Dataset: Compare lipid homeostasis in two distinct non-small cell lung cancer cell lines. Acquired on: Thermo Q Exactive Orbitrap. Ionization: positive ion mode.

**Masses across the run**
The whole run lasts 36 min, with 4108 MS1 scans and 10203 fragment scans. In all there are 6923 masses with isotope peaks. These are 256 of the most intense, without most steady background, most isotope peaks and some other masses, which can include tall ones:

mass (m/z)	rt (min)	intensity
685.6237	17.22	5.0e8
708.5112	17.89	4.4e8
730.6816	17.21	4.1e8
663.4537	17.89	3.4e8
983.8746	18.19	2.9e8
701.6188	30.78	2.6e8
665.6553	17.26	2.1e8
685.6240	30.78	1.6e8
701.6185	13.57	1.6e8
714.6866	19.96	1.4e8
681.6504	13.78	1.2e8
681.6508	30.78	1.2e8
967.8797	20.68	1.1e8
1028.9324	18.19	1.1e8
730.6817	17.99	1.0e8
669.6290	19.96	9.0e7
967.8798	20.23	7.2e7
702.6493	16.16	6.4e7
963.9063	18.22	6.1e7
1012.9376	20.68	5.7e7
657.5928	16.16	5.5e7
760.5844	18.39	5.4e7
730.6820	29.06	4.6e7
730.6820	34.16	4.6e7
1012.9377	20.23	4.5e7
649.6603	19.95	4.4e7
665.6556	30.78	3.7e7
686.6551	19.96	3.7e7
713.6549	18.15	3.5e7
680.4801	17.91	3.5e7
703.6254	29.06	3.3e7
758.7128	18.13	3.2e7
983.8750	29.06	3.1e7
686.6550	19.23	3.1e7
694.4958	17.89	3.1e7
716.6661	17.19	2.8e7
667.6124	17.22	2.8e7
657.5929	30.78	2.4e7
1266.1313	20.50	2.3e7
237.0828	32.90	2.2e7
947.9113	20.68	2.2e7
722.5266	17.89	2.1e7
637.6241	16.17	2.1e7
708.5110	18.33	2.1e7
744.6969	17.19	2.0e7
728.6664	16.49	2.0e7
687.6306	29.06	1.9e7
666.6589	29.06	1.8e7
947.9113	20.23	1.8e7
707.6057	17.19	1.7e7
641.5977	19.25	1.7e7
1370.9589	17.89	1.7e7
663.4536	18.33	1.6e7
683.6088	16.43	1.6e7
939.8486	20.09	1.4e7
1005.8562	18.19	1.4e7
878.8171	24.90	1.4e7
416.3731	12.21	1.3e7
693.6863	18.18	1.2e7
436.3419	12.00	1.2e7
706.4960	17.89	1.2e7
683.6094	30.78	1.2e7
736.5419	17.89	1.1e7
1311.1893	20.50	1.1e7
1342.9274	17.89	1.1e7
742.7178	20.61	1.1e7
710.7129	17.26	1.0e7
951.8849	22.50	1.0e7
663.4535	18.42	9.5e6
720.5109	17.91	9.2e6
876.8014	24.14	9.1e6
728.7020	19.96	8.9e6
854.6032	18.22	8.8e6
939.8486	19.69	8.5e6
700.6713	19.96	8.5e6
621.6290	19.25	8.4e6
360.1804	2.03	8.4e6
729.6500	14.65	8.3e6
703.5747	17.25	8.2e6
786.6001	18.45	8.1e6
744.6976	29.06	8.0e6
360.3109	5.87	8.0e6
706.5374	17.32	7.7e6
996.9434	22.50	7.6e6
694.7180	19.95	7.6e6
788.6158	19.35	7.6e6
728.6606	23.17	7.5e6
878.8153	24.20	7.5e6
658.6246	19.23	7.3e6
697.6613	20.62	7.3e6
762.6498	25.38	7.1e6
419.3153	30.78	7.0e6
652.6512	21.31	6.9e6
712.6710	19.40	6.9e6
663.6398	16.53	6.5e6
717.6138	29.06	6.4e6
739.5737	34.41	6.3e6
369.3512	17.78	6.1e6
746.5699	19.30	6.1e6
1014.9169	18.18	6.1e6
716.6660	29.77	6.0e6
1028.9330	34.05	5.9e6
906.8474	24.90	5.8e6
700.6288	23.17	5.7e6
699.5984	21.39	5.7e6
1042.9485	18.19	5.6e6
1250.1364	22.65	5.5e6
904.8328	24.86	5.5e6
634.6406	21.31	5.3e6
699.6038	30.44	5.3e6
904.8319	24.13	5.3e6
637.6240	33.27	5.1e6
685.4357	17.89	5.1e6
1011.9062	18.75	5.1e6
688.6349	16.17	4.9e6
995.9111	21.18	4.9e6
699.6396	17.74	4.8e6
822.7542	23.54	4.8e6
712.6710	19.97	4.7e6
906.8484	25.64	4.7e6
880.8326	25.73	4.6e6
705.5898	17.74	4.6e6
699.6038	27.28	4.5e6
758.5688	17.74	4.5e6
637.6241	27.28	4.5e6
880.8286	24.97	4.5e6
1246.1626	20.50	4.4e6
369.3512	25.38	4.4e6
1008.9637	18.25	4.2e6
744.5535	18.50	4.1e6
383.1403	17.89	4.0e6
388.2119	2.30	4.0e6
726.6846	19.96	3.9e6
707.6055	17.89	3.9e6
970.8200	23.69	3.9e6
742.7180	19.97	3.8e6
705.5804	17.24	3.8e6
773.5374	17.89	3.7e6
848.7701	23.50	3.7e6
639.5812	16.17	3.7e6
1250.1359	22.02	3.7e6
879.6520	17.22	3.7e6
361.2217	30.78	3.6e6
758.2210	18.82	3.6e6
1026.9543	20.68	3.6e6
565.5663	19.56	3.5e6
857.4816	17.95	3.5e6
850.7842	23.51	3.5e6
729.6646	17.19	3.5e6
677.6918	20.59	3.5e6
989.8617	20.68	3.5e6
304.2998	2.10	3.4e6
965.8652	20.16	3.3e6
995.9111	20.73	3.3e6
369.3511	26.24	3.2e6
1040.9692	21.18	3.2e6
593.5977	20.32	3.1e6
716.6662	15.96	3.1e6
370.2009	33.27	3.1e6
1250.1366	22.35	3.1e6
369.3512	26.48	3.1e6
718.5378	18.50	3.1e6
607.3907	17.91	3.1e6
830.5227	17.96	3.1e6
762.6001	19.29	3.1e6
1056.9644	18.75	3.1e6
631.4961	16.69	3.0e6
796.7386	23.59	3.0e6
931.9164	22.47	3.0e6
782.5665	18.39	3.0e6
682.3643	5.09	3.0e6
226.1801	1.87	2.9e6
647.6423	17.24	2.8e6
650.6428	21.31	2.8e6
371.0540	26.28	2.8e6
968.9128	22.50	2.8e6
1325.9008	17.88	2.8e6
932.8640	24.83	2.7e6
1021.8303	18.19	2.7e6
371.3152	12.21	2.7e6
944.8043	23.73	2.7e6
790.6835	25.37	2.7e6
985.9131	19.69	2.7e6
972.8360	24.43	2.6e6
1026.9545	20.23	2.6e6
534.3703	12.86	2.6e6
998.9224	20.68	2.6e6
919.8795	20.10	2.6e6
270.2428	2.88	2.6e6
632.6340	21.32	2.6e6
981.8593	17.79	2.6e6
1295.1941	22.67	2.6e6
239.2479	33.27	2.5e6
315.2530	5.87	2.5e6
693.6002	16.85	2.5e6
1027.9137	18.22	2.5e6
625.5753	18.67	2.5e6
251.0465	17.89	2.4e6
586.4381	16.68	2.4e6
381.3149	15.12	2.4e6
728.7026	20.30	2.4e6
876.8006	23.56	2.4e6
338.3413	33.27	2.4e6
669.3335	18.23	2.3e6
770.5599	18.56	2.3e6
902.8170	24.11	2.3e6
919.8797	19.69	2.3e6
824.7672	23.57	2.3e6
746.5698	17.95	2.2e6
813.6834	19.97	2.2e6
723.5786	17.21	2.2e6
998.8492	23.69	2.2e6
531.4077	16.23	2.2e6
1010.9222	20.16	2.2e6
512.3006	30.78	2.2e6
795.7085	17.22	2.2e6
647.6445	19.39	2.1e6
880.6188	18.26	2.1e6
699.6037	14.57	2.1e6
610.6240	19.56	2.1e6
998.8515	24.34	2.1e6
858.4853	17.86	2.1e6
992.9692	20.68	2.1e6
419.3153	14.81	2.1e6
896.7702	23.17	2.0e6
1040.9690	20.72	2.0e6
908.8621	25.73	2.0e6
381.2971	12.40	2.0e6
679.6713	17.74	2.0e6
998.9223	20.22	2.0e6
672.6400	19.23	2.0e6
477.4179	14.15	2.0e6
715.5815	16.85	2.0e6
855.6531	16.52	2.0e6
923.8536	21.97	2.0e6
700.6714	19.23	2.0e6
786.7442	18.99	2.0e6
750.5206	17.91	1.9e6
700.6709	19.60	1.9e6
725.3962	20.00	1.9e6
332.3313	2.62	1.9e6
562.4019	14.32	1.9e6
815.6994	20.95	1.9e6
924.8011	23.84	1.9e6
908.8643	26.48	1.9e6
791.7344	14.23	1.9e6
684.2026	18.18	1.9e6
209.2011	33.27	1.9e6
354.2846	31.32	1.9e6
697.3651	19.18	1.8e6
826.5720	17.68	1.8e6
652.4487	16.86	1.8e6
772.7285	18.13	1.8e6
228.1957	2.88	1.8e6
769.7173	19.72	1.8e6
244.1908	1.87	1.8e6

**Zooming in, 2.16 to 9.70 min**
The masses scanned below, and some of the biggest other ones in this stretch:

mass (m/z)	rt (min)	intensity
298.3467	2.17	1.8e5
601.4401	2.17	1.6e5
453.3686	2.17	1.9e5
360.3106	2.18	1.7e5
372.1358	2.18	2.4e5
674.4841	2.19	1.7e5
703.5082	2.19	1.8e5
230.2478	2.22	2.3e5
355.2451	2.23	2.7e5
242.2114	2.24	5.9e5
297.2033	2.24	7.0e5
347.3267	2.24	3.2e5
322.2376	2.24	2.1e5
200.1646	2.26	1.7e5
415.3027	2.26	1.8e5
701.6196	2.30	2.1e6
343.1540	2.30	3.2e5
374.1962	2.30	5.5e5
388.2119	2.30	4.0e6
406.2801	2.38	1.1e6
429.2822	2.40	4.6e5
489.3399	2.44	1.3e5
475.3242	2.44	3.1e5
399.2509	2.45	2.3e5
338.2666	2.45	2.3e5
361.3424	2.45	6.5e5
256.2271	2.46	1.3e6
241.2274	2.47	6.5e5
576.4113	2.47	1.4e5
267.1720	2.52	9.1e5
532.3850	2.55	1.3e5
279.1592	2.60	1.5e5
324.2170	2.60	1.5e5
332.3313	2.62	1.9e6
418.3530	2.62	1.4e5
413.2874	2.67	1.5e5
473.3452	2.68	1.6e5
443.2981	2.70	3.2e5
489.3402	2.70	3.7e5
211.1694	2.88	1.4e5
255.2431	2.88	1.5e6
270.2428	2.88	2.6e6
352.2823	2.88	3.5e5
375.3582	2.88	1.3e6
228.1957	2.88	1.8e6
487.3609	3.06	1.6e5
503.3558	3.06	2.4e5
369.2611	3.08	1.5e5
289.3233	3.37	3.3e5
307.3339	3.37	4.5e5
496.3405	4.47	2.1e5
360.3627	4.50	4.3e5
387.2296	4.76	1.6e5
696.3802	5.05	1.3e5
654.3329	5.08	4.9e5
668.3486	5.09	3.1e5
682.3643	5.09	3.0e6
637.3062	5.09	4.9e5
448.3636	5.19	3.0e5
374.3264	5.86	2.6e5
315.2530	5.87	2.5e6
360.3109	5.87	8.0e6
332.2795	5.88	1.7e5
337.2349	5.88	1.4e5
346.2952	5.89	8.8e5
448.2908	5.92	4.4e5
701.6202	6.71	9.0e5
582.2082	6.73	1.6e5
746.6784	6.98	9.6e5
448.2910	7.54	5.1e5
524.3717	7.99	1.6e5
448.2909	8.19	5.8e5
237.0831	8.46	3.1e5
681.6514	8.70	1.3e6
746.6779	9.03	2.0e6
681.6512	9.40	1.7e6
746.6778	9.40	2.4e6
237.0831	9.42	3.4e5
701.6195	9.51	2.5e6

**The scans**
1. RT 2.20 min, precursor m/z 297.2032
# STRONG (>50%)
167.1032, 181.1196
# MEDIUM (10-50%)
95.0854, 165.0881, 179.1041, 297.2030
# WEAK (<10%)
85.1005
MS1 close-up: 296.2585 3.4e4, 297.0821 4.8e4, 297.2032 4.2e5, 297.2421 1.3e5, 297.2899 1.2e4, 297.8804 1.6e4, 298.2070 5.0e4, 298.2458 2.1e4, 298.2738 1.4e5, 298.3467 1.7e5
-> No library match. Formula candidates: C15H30NaO4+, score 0.12. By mass alone: 95.0854 C7H11+, 85.1005 C6H13+.

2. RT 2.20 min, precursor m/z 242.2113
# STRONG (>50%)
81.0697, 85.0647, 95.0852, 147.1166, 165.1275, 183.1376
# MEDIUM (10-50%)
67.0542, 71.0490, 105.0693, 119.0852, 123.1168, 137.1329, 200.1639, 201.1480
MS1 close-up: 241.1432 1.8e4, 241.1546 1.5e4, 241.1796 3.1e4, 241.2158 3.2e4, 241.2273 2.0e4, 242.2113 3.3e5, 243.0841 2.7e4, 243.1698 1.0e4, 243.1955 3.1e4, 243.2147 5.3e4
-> The ion is C14H28NO2+.
Peak assignments: m/z 67.0542 C5H7+ | m/z 71.0490 C4H7O+ | m/z 81.0697 C6H9+ | m/z 85.0647 C5H9O+ | m/z 95.0852 C7H11+ | m/z 105.0693 C8H9+ | m/z 119.0852 C9H11+ | m/z 123.1168 C9H15+ | m/z 137.1329 C10H17+ | m/z 147.1166 C11H15+ | m/z 165.1275 C11H17O+ | m/z 183.1376 C11H19O2+ | m/z 200.1639 C11H22NO2+

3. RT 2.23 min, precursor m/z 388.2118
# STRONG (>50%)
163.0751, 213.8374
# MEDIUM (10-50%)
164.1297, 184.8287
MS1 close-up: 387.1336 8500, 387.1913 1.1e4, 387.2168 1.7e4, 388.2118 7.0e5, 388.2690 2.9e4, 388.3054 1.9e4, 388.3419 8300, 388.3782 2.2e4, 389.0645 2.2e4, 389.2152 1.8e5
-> Ion formula probably C22H30NO5+.

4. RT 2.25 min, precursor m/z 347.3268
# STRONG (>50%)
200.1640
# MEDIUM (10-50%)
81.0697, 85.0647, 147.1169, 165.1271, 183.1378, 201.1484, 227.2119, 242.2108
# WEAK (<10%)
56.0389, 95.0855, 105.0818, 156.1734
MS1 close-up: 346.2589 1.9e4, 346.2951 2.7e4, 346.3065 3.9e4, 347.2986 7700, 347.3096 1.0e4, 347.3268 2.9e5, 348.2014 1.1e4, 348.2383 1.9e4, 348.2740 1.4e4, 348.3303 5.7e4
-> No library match. Formula candidates: C19H43N2O3+, score 0.14. By mass alone: 147.1169 C11H15+, 95.0855 C7H11+, 81.0697 C6H9+.

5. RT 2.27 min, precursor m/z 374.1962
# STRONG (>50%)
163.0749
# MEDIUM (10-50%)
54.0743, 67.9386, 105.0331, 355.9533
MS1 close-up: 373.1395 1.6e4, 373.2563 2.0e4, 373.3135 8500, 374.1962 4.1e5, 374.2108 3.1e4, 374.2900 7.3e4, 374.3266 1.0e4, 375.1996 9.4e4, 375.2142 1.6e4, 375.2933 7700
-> Ion formula probably C21H28NO5+.
Peak assignments: m/z 105.0331 C7H5O+ | m/z 163.0749 C10H11O2+

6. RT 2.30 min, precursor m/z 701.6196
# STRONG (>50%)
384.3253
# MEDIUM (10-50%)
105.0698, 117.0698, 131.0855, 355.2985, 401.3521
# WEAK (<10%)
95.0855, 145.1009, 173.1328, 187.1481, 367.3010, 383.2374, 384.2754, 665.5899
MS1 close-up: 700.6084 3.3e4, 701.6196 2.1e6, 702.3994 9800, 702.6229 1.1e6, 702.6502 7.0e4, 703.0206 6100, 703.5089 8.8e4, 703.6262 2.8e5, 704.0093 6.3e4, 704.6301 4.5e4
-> Tentatively CCCCCCC(O)CCCCCCCCCCC(=O)NCc1cccc(CNC(=O)CCCCCCCCCCC(O)CCCCCC)c1 or a related isomer (C44H80N2O4, [M+H]+). Class: Fatty Acyls.
Peak assignments: m/z 105.0698 C8H9+ | m/z 117.0698 C9H9+ | m/z 131.0855 C10H11+ | m/z 145.1009 C11H13+ | m/z 355.2985 C25H39O+ | m/z 367.3010 C26H39O+ | m/z 384.3253 C26H42NO+ | m/z 401.3521 C26H45N2O+

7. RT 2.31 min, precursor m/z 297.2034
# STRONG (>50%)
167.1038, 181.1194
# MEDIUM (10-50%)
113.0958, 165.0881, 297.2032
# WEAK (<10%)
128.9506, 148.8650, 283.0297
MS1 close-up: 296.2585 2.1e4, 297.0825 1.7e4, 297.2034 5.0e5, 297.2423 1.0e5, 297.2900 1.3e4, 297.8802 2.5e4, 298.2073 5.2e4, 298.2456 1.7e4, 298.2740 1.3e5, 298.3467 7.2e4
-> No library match. Formula candidates: C15H30NaO4+, score 0.10.

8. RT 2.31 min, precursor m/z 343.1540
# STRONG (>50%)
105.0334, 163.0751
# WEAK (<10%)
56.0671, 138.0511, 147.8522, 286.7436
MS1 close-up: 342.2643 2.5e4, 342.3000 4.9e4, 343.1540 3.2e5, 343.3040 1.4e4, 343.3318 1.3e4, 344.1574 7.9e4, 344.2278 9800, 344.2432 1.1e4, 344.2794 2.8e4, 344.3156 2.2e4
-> The ion is C20H23O5+.
Peak assignments: m/z 105.0334 C7H5O+ | m/z 163.0751 C10H11O2+
Structure candidates for C20H22O5 [M+H]+, most likely first: Di(propylene glycol) dibenzoate, CC(COCC(C)OC(=O)c1ccccc1)OC(=O)c1ccccc1 0.13 | 3-(3-benzoyloxypropoxy)propyl benzoate, O=C(OCCCOCCCOC(=O)c1ccccc1)c1ccccc1 0.12 | 2-(2-benzoyloxypropoxy)propyl benzoate, CC(COC(=O)c1ccccc1)OCC(C)OC(=O)c1ccccc1 0.12 | none of these 0.63

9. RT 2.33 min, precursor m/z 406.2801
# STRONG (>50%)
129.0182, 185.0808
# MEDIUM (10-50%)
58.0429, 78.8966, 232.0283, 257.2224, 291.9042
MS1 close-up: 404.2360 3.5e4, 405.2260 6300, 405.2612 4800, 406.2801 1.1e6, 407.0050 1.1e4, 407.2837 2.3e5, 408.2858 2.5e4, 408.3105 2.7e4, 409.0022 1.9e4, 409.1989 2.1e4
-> Ion C20H40NO7+, likely [M+NH4]+ of C20H36O7; structure open. Class: Carboxylic acids and derivatives. This scan alone may not settle the call.
Peak assignments: m/z 129.0182 C5H5O4+ | m/z 185.0808 C9H13O4+
Structure candidates for C20H36O7 [M+NH4]+, most likely first: CCCCCCOC(=O)C(O)(CC(=O)OCCCC)CC(=O)OCCCC 0.25 | CCCCCCOC(=O)CC(O)(CC(=O)OCCCC)C(=O)OCCCC (in silico) 0.13 | tributyl 2-ethoxypropane-1,2,3-tricarboxylate, CCCCOC(=O)CC(CC(=O)OCCCC)(OCC)C(=O)OCCCC 0.03 | none of these 0.59

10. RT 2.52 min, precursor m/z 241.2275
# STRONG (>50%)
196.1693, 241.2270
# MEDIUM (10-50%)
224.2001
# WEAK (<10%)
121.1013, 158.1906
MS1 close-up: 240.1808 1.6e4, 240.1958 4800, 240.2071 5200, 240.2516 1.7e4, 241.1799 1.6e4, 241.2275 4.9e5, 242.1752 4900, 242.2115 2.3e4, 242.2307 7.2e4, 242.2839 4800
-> The ion is C14H29N2O+.
Peak assignments: m/z 121.1013 C9H13+ | m/z 158.1906 C10H24N+ | m/z 196.1693 C12H22NO+ | m/z 224.2001 C14H26NO+ | m/z 241.2270 precursor

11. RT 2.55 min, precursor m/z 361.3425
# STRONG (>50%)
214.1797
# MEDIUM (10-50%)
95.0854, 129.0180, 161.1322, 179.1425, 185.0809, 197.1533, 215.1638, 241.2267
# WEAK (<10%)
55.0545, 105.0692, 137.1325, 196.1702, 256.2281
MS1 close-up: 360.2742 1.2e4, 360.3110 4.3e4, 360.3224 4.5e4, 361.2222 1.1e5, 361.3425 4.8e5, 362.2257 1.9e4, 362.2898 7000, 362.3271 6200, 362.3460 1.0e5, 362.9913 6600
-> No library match. Formula: undetermined. By mass alone: 161.1322 C12H17+, 105.0692 C8H9+, 95.0854 C7H11+.

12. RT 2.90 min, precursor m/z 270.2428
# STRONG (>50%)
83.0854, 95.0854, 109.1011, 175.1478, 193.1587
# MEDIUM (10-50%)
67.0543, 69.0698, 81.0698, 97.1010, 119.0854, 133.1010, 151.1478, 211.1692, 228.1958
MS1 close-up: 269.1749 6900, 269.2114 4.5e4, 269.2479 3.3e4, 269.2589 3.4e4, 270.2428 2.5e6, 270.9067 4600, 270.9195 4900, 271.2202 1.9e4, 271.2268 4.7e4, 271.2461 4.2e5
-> The ion is C16H32NO2+.
Peak assignments: m/z 67.0543 C5H7+ | m/z 69.0698 C5H9+ | m/z 81.0698 C6H9+ | m/z 83.0854 C6H11+ | m/z 95.0854 C7H11+ | m/z 97.1010 C7H13+ | m/z 109.1011 C8H13+ | m/z 119.0854 C9H11+ | m/z 133.1010 C10H13+ | m/z 151.1478 C11H19+ | m/z 175.1478 C13H19+ | m/z 193.1587 C13H21O+ | m/z 211.1692 C13H23O2+ | m/z 228.1958 C13H26NO2+

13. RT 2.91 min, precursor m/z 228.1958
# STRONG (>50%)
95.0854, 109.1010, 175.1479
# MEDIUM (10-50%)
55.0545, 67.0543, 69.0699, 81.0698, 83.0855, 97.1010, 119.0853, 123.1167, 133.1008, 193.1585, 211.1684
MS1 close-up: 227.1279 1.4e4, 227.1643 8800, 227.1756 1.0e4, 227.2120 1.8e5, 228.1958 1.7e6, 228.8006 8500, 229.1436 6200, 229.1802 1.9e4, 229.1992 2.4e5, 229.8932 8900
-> Elutes with scan 12, which has this ion among its fragments, so it may be a piece broken off in the ion source. Going by this scan only: The ion is C13H26NO2+. Class: Fatty Acyls.
Peak assignments: m/z 55.0545 C4H7+ | m/z 67.0543 C5H7+ | m/z 69.0699 C5H9+ | m/z 81.0698 C6H9+ | m/z 83.0855 C6H11+ | m/z 95.0854 C7H11+ | m/z 97.1010 C7H13+ | m/z 109.1010 C8H13+ | m/z 119.0853 C9H11+ | m/z 123.1167 C9H15+ | m/z 133.1008 C10H13+ | m/z 175.1479 C13H19+ | m/z 193.1585 C13H21O+ | m/z 211.1684 C13H23O2+

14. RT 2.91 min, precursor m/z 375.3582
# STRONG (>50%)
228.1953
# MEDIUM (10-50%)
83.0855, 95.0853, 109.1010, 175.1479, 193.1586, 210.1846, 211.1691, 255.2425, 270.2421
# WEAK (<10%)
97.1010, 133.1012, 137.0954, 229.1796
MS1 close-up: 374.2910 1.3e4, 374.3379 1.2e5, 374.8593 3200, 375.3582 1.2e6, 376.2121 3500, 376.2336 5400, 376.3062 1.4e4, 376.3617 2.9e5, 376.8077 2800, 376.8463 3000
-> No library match. Formula: undetermined. By mass alone: 133.1012 C10H13+, 109.1010 C8H13+, 97.1010 C7H13+, 95.0853 C7H11+, 83.0855 C6H11+.

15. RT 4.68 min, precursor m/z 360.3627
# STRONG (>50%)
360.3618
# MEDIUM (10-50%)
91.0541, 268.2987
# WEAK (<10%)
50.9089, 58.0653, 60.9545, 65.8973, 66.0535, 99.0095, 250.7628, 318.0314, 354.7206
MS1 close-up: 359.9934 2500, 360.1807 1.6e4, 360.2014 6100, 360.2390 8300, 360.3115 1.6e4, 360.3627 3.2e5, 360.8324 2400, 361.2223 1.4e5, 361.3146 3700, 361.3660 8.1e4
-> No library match. Formula candidates: C25H46N+, score 0.63. If C25H46N+: fragment formulas: 268.2987 C18H38N+, 91.0541 C7H7+, 58.0653 C3H8N+.

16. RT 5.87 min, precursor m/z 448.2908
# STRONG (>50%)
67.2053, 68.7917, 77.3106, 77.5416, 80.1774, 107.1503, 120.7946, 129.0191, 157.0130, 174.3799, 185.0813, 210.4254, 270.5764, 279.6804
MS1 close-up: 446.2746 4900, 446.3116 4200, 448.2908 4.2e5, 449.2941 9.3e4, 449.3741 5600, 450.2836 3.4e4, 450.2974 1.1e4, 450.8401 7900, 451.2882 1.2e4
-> Ion formula probably C22H42NO8+. Some main peaks are unassigned, so the spectrum may be mixed.

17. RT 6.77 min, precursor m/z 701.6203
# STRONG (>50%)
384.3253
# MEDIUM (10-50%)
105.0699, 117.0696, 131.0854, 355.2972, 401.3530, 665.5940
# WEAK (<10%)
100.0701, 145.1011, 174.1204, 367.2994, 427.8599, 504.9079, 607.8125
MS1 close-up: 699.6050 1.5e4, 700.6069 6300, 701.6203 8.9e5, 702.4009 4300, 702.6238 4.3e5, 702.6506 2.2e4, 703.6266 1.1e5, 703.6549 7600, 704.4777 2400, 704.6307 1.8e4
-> Tentatively CCCCCCC(O)CCCCCCCCCCC(=O)NCc1cccc(CNC(=O)CCCCCCCCCCC(O)CCCCCC)c1 or a related isomer (C44H80N2O4, [M+H]+). Class: Fatty Acyls.
Peak assignments: m/z 105.0699 C8H9+ | m/z 117.0696 C9H9+ | m/z 131.0854 C10H11+ | m/z 145.1011 C11H13+ | m/z 367.2994 C26H39O+ | m/z 384.3253 C26H42NO+ | m/z 401.3530 C26H45N2O+ | m/z 665.5940 C44H77N2O2+

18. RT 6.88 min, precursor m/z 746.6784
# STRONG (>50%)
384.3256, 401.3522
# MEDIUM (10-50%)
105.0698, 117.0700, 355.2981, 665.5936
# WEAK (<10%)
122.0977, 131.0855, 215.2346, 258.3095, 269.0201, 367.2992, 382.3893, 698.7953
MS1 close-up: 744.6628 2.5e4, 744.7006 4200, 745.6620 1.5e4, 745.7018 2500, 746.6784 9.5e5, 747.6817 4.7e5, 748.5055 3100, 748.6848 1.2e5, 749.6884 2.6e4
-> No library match. Formula: undetermined. By mass alone: 131.0855 C10H11+, 117.0700 C9H9+, 105.0698 C8H9+.

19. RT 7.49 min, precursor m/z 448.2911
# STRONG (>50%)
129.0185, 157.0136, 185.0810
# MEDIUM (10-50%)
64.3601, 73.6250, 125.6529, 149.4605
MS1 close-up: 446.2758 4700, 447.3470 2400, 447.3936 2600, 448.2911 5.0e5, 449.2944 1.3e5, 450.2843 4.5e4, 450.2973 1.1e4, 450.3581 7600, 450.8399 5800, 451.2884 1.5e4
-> Ion formula probably C22H42NO8+.
Peak assignments: m/z 129.0185 C5H5O4+ | m/z 157.0136 C6H5O5+ | m/z 185.0810 C9H13O4+
Structure candidates for C22H38O8 [M+NH4]+, most likely first: 2-(2-acetyloxy-2-oxoethyl)-2-tetradecoxybutanedioic acid, CCCCCCCCCCCCCCOC(CC(=O)O)(CC(=O)OC(C)=O)C(=O)O 0.12 | 2-(2-hexadecanoyloxy-2-oxoethyl)-2-hydroxybutanedioic acid, CCCCCCCCCCCCCCCC(=O)OC(=O)CC(O)(CC(=O)O)C(=O)O 0.04 | none of these 0.84

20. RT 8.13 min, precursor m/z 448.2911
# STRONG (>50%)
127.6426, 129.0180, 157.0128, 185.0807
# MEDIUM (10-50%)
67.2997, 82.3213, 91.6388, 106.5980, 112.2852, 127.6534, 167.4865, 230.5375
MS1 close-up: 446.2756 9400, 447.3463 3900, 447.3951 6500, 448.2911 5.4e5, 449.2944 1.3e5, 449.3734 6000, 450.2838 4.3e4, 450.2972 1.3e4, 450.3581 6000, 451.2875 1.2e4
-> Ion formula probably C22H42NO8+. Some main peaks are unassigned, so the spectrum may be mixed.

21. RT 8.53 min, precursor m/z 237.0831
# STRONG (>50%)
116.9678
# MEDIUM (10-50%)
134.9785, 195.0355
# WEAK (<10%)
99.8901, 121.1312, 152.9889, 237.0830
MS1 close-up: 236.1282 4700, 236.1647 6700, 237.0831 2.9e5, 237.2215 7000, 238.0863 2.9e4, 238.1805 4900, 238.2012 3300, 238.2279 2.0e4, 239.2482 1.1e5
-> Likely inorganic or metal-containing ion.

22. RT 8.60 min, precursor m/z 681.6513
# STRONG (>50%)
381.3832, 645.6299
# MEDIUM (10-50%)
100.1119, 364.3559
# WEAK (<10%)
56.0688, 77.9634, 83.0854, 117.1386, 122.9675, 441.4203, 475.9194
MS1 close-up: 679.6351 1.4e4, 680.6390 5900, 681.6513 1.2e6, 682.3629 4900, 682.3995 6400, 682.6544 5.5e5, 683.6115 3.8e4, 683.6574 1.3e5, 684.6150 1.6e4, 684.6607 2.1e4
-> Tentatively CCCCCCC(O)CCCCCCCCCCC(=O)NCCCCCCNC(=O)CCCCCCCCCCC(O)CCCCCC or a related isomer (C42H84N2O4, [M+H]+). Class: Fatty Acyls.
Peak assignments: m/z 100.1119 C6H14N+ | m/z 117.1386 C6H17N2+ | m/z 364.3559 C24H46NO+ | m/z 381.3832 C24H49N2O+ | m/z 645.6299 C42H81N2O2+

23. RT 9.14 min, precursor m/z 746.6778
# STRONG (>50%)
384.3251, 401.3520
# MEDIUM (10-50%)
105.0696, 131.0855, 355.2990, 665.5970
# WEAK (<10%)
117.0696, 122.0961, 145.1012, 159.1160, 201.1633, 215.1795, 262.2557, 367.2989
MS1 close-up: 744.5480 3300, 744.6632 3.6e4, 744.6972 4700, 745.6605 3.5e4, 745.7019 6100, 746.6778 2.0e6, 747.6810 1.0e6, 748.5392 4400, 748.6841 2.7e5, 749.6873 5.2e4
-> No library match. Formula candidates: C44H93NO5P+, score 0.32. By mass alone: 145.1012 C11H13+, 131.0855 C10H11+, 117.0696 C9H9+, 105.0696 C8H9+.

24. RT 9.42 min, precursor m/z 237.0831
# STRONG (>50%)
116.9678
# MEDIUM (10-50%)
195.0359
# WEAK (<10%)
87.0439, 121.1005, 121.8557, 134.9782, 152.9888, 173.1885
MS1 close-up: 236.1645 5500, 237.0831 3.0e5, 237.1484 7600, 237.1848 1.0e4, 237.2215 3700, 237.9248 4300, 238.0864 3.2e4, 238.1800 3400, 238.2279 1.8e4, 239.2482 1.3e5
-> Likely inorganic or metal-containing ion.

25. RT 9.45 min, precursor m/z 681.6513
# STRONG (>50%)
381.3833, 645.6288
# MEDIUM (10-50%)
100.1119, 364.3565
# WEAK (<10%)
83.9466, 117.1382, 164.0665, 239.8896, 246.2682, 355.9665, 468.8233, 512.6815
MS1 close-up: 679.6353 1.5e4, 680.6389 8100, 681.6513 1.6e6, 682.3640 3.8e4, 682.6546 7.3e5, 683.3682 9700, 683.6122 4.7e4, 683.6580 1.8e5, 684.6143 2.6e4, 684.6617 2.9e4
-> Tentatively CCCCCCC(O)CCCCCCCCCCC(=O)NCCCCCCNC(=O)CCCCCCCCCCC(O)CCCCCC or a related isomer (C42H84N2O4, [M+H]+). Class: Fatty Acyls.
Peak assignments: m/z 100.1119 C6H14N+ | m/z 117.1382 C6H17N2+ | m/z 364.3565 C24H46NO+ | m/z 381.3833 C24H49N2O+ | m/z 645.6288 C42H81N2O2+

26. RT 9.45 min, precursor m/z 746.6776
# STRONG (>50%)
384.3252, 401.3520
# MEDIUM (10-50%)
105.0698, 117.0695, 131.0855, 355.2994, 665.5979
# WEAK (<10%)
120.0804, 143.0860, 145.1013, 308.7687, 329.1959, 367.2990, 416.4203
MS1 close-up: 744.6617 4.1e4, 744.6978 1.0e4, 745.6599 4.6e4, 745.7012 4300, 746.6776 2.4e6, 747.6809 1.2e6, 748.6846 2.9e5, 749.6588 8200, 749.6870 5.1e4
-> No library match. Formula candidates: C44H93NO5P+, score 0.19. By mass alone: 131.0855 C10H11+, 117.0695 C9H9+, 105.0698 C8H9+.

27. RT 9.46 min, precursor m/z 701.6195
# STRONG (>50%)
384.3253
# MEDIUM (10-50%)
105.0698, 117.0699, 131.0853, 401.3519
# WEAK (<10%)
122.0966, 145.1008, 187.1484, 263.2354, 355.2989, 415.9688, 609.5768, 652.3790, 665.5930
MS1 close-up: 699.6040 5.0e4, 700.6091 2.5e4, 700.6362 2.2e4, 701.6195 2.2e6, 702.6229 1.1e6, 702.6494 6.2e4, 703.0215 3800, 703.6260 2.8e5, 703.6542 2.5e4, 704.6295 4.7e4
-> Tentatively CCCCCCC(O)CCCCCCCCCCC(=O)NCc1cccc(CNC(=O)CCCCCCCCCCC(O)CCCCCC)c1 or a related isomer (C44H80N2O4, [M+H]+). Class: Fatty Acyls.
Peak assignments: m/z 105.0698 C8H9+ | m/z 117.0699 C9H9+ | m/z 131.0853 C10H11+ | m/z 145.1008 C11H13+ | m/z 355.2989 C25H39O+ | m/z 384.3253 C26H42NO+ | m/z 401.3519 C26H45N2O+ | m/z 665.5930 C44H77N2O2+

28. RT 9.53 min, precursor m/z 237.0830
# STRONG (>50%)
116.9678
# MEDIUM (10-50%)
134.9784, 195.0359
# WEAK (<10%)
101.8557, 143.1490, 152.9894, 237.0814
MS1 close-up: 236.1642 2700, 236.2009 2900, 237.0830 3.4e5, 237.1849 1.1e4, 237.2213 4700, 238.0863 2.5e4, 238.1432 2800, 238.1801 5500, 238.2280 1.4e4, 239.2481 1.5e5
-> Likely inorganic or metal-containing ion.

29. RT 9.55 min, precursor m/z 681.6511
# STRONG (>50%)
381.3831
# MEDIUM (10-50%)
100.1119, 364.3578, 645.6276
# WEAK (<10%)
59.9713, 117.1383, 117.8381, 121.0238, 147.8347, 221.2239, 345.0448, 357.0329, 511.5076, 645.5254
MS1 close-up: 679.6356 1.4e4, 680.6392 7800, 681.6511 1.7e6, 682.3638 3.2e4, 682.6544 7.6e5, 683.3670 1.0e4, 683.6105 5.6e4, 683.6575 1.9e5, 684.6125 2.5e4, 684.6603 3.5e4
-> Tentatively CCCCCCC(O)CCCCCCCCCCC(=O)NCCCCCCNC(=O)CCCCCCCCCCC(O)CCCCCC or a related isomer (C42H84N2O4, [M+H]+). Class: Fatty Acyls.
Peak assignments: m/z 100.1119 C6H14N+ | m/z 117.1383 C6H17N2+ | m/z 364.3578 C24H46NO+ | m/z 381.3831 C24H49N2O+ | m/z 645.6276 C42H81N2O2+

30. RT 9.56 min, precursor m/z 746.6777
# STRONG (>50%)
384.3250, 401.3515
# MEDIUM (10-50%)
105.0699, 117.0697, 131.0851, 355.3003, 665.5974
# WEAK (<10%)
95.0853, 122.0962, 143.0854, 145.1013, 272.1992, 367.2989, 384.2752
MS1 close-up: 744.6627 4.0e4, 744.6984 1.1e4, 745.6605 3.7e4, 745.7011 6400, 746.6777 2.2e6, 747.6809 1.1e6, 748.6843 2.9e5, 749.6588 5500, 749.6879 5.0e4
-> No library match. Formula candidates: C44H93NO5P+, score 0.16. By mass alone: 131.0851 C10H11+, 117.0697 C9H9+, 105.0699 C8H9+.

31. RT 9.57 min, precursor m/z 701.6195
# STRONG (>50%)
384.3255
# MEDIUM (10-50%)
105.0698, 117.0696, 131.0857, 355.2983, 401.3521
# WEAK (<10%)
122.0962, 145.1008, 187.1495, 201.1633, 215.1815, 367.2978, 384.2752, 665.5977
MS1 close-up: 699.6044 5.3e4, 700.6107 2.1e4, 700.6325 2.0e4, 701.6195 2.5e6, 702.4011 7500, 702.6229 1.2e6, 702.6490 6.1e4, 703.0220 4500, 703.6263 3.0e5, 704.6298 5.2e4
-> Tentatively CCCCCCC(O)CCCCCCCCCCC(=O)NCc1cccc(CNC(=O)CCCCCCCCCCC(O)CCCCCC)c1 or a related isomer (C44H80N2O4, [M+H]+). Class: Fatty Acyls.
Peak assignments: m/z 105.0698 C8H9+ | m/z 117.0696 C9H9+ | m/z 122.0962 C8H12N+ | m/z 131.0857 C10H11+ | m/z 145.1008 C11H13+ | m/z 355.2983 C25H39O+ | m/z 367.2978 C26H39O+ | m/z 384.3255 C26H42NO+ | m/z 401.3521 C26H45N2O+ | m/z 665.5977 C44H77N2O2+

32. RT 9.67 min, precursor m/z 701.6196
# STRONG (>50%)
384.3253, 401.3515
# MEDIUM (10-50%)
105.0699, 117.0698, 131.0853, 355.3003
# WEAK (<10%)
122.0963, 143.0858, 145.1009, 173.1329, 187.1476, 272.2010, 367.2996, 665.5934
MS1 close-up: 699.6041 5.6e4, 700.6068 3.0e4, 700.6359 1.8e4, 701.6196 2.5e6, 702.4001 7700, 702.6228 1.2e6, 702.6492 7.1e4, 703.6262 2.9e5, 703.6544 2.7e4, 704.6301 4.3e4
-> Tentatively CCCCCCC(O)CCCCCCCCCCC(=O)NCc1cccc(CNC(=O)CCCCCCCCCCC(O)CCCCCC)c1 or a related isomer (C44H80N2O4, [M+H]+). Class: Fatty Acyls.
Peak assignments: m/z 105.0699 C8H9+ | m/z 117.0698 C9H9+ | m/z 122.0963 C8H12N+ | m/z 131.0853 C10H11+ | m/z 145.1009 C11H13+ | m/z 173.1329 C13H17+ | m/z 187.1476 C14H19+ | m/z 355.3003 C25H39O+ | m/z 367.2996 C26H39O+ | m/z 384.3253 C26H42NO+ | m/z 401.3515 C26H45N2O+ | m/z 665.5934 C44H77N2O2+

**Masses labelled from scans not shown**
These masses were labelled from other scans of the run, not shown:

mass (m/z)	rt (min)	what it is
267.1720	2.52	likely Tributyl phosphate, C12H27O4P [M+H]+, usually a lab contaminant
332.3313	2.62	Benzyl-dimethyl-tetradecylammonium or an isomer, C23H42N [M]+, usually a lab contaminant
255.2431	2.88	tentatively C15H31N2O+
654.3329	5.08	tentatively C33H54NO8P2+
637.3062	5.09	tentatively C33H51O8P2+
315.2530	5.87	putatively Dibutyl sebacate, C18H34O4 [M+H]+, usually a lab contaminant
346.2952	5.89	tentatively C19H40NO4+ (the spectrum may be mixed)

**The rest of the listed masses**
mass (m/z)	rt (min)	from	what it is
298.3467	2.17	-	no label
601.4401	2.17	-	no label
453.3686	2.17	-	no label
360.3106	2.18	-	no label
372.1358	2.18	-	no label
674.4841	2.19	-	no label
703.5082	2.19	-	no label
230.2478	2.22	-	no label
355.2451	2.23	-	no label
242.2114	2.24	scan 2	C14H28NO2+
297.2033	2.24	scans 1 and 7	no label
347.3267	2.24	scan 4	no label
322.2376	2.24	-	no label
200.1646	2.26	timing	probably an in-source fragment of the molecule that gives 242.2114 (C14H28NO2+)
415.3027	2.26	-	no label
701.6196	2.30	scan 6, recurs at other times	tentatively CCCCCCC(O)CCCCCCCCCCC(=O)NCc1cccc(CNC(=O)CCCCCCCCCCC(O)CCCCCC)c1 or an isomer, C44H80N2O4 [M+H]+, usually a lab contaminant (perhaps background, or a peak's tail)
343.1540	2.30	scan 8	C20H23O5+
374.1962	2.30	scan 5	tentatively C21H28NO5+
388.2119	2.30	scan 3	tentatively C22H30NO5+
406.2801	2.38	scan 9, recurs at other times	probably C20H36O7 [M+NH4]+ (perhaps background, or a peak's tail)
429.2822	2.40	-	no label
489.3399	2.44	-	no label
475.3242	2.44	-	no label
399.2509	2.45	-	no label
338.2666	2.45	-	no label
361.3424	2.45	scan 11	no label
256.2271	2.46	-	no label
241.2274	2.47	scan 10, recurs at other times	C14H29N2O+ (perhaps background, or a peak's tail)
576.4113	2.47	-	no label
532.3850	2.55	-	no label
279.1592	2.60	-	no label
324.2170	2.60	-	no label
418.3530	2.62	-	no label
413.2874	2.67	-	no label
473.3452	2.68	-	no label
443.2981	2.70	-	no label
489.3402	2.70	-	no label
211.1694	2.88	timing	probably an in-source fragment of the molecule that gives 270.2428 (C16H32NO2+)
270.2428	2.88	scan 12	C16H32NO2+
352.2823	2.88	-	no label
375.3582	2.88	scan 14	no label
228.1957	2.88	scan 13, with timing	C13H26NO2+, probably an in-source fragment of the molecule that gives 270.2428 (C16H32NO2+)
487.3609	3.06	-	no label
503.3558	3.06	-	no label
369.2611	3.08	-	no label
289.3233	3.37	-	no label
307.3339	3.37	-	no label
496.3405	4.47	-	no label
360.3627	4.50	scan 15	no label
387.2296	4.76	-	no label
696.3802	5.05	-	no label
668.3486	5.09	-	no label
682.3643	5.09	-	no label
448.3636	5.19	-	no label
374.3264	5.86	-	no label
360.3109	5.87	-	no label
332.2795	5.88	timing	probably [M+NH4]+ of the molecule that gives 315.2530 (putatively Dibutyl sebacate), usually a lab contaminant
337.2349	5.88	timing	probably [M+Na]+ of the molecule that gives 315.2530 (putatively Dibutyl sebacate), usually a lab contaminant
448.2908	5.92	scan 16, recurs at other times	tentatively C22H42NO8+ (the spectrum may be mixed) (perhaps background, or a peak's tail)
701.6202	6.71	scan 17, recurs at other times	tentatively CCCCCCC(O)CCCCCCCCCCC(=O)NCc1cccc(CNC(=O)CCCCCCCCCCC(O)CCCCCC)c1 or an isomer, C44H80N2O4 [M+H]+, usually a lab contaminant (perhaps background, or a peak's tail)
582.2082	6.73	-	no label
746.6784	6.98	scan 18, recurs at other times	no label (perhaps background, or a peak's tail)
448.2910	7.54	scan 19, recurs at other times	tentatively C22H42NO8+ (perhaps background, or a peak's tail)
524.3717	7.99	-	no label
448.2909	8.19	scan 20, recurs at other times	tentatively C22H42NO8+ (the spectrum may be mixed) (perhaps background, or a peak's tail)
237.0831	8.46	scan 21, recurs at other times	probably an inorganic or metal-containing ion (perhaps background, or a peak's tail)
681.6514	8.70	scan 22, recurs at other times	tentatively CCCCCCC(O)CCCCCCCCCCC(=O)NCCCCCCNC(=O)CCCCCCCCCCC(O)CCCCCC or an isomer, C42H84N2O4 [M+H]+, usually a lab contaminant (perhaps background, or a peak's tail)
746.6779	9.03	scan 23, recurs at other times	no label (perhaps background, or a peak's tail)
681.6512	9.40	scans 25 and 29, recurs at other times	tentatively CCCCCCC(O)CCCCCCCCCCC(=O)NCCCCCCNC(=O)CCCCCCCCCCC(O)CCCCCC or an isomer, C42H84N2O4 [M+H]+, usually a lab contaminant (perhaps background, or a peak's tail)
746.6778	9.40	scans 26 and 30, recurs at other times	no label (perhaps background, or a peak's tail)
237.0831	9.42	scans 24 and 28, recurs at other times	probably an inorganic or metal-containing ion (perhaps background, or a peak's tail)
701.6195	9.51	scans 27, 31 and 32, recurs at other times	tentatively CCCCCCC(O)CCCCCCCCCCC(=O)NCc1cccc(CNC(=O)CCCCCCCCCCC(O)CCCCCC)c1 or an isomer, C44H80N2O4 [M+H]+, usually a lab contaminant (perhaps background, or a peak's tail)

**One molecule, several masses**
- At 5.87 min, 3 masses probably come from one molecule, putatively Dibutyl sebacate (C18H34O4), usually a lab contaminant: 315.2530 [M+H]+, 337.2349 [M+Na]+ and 332.2795 [M+NH4]+.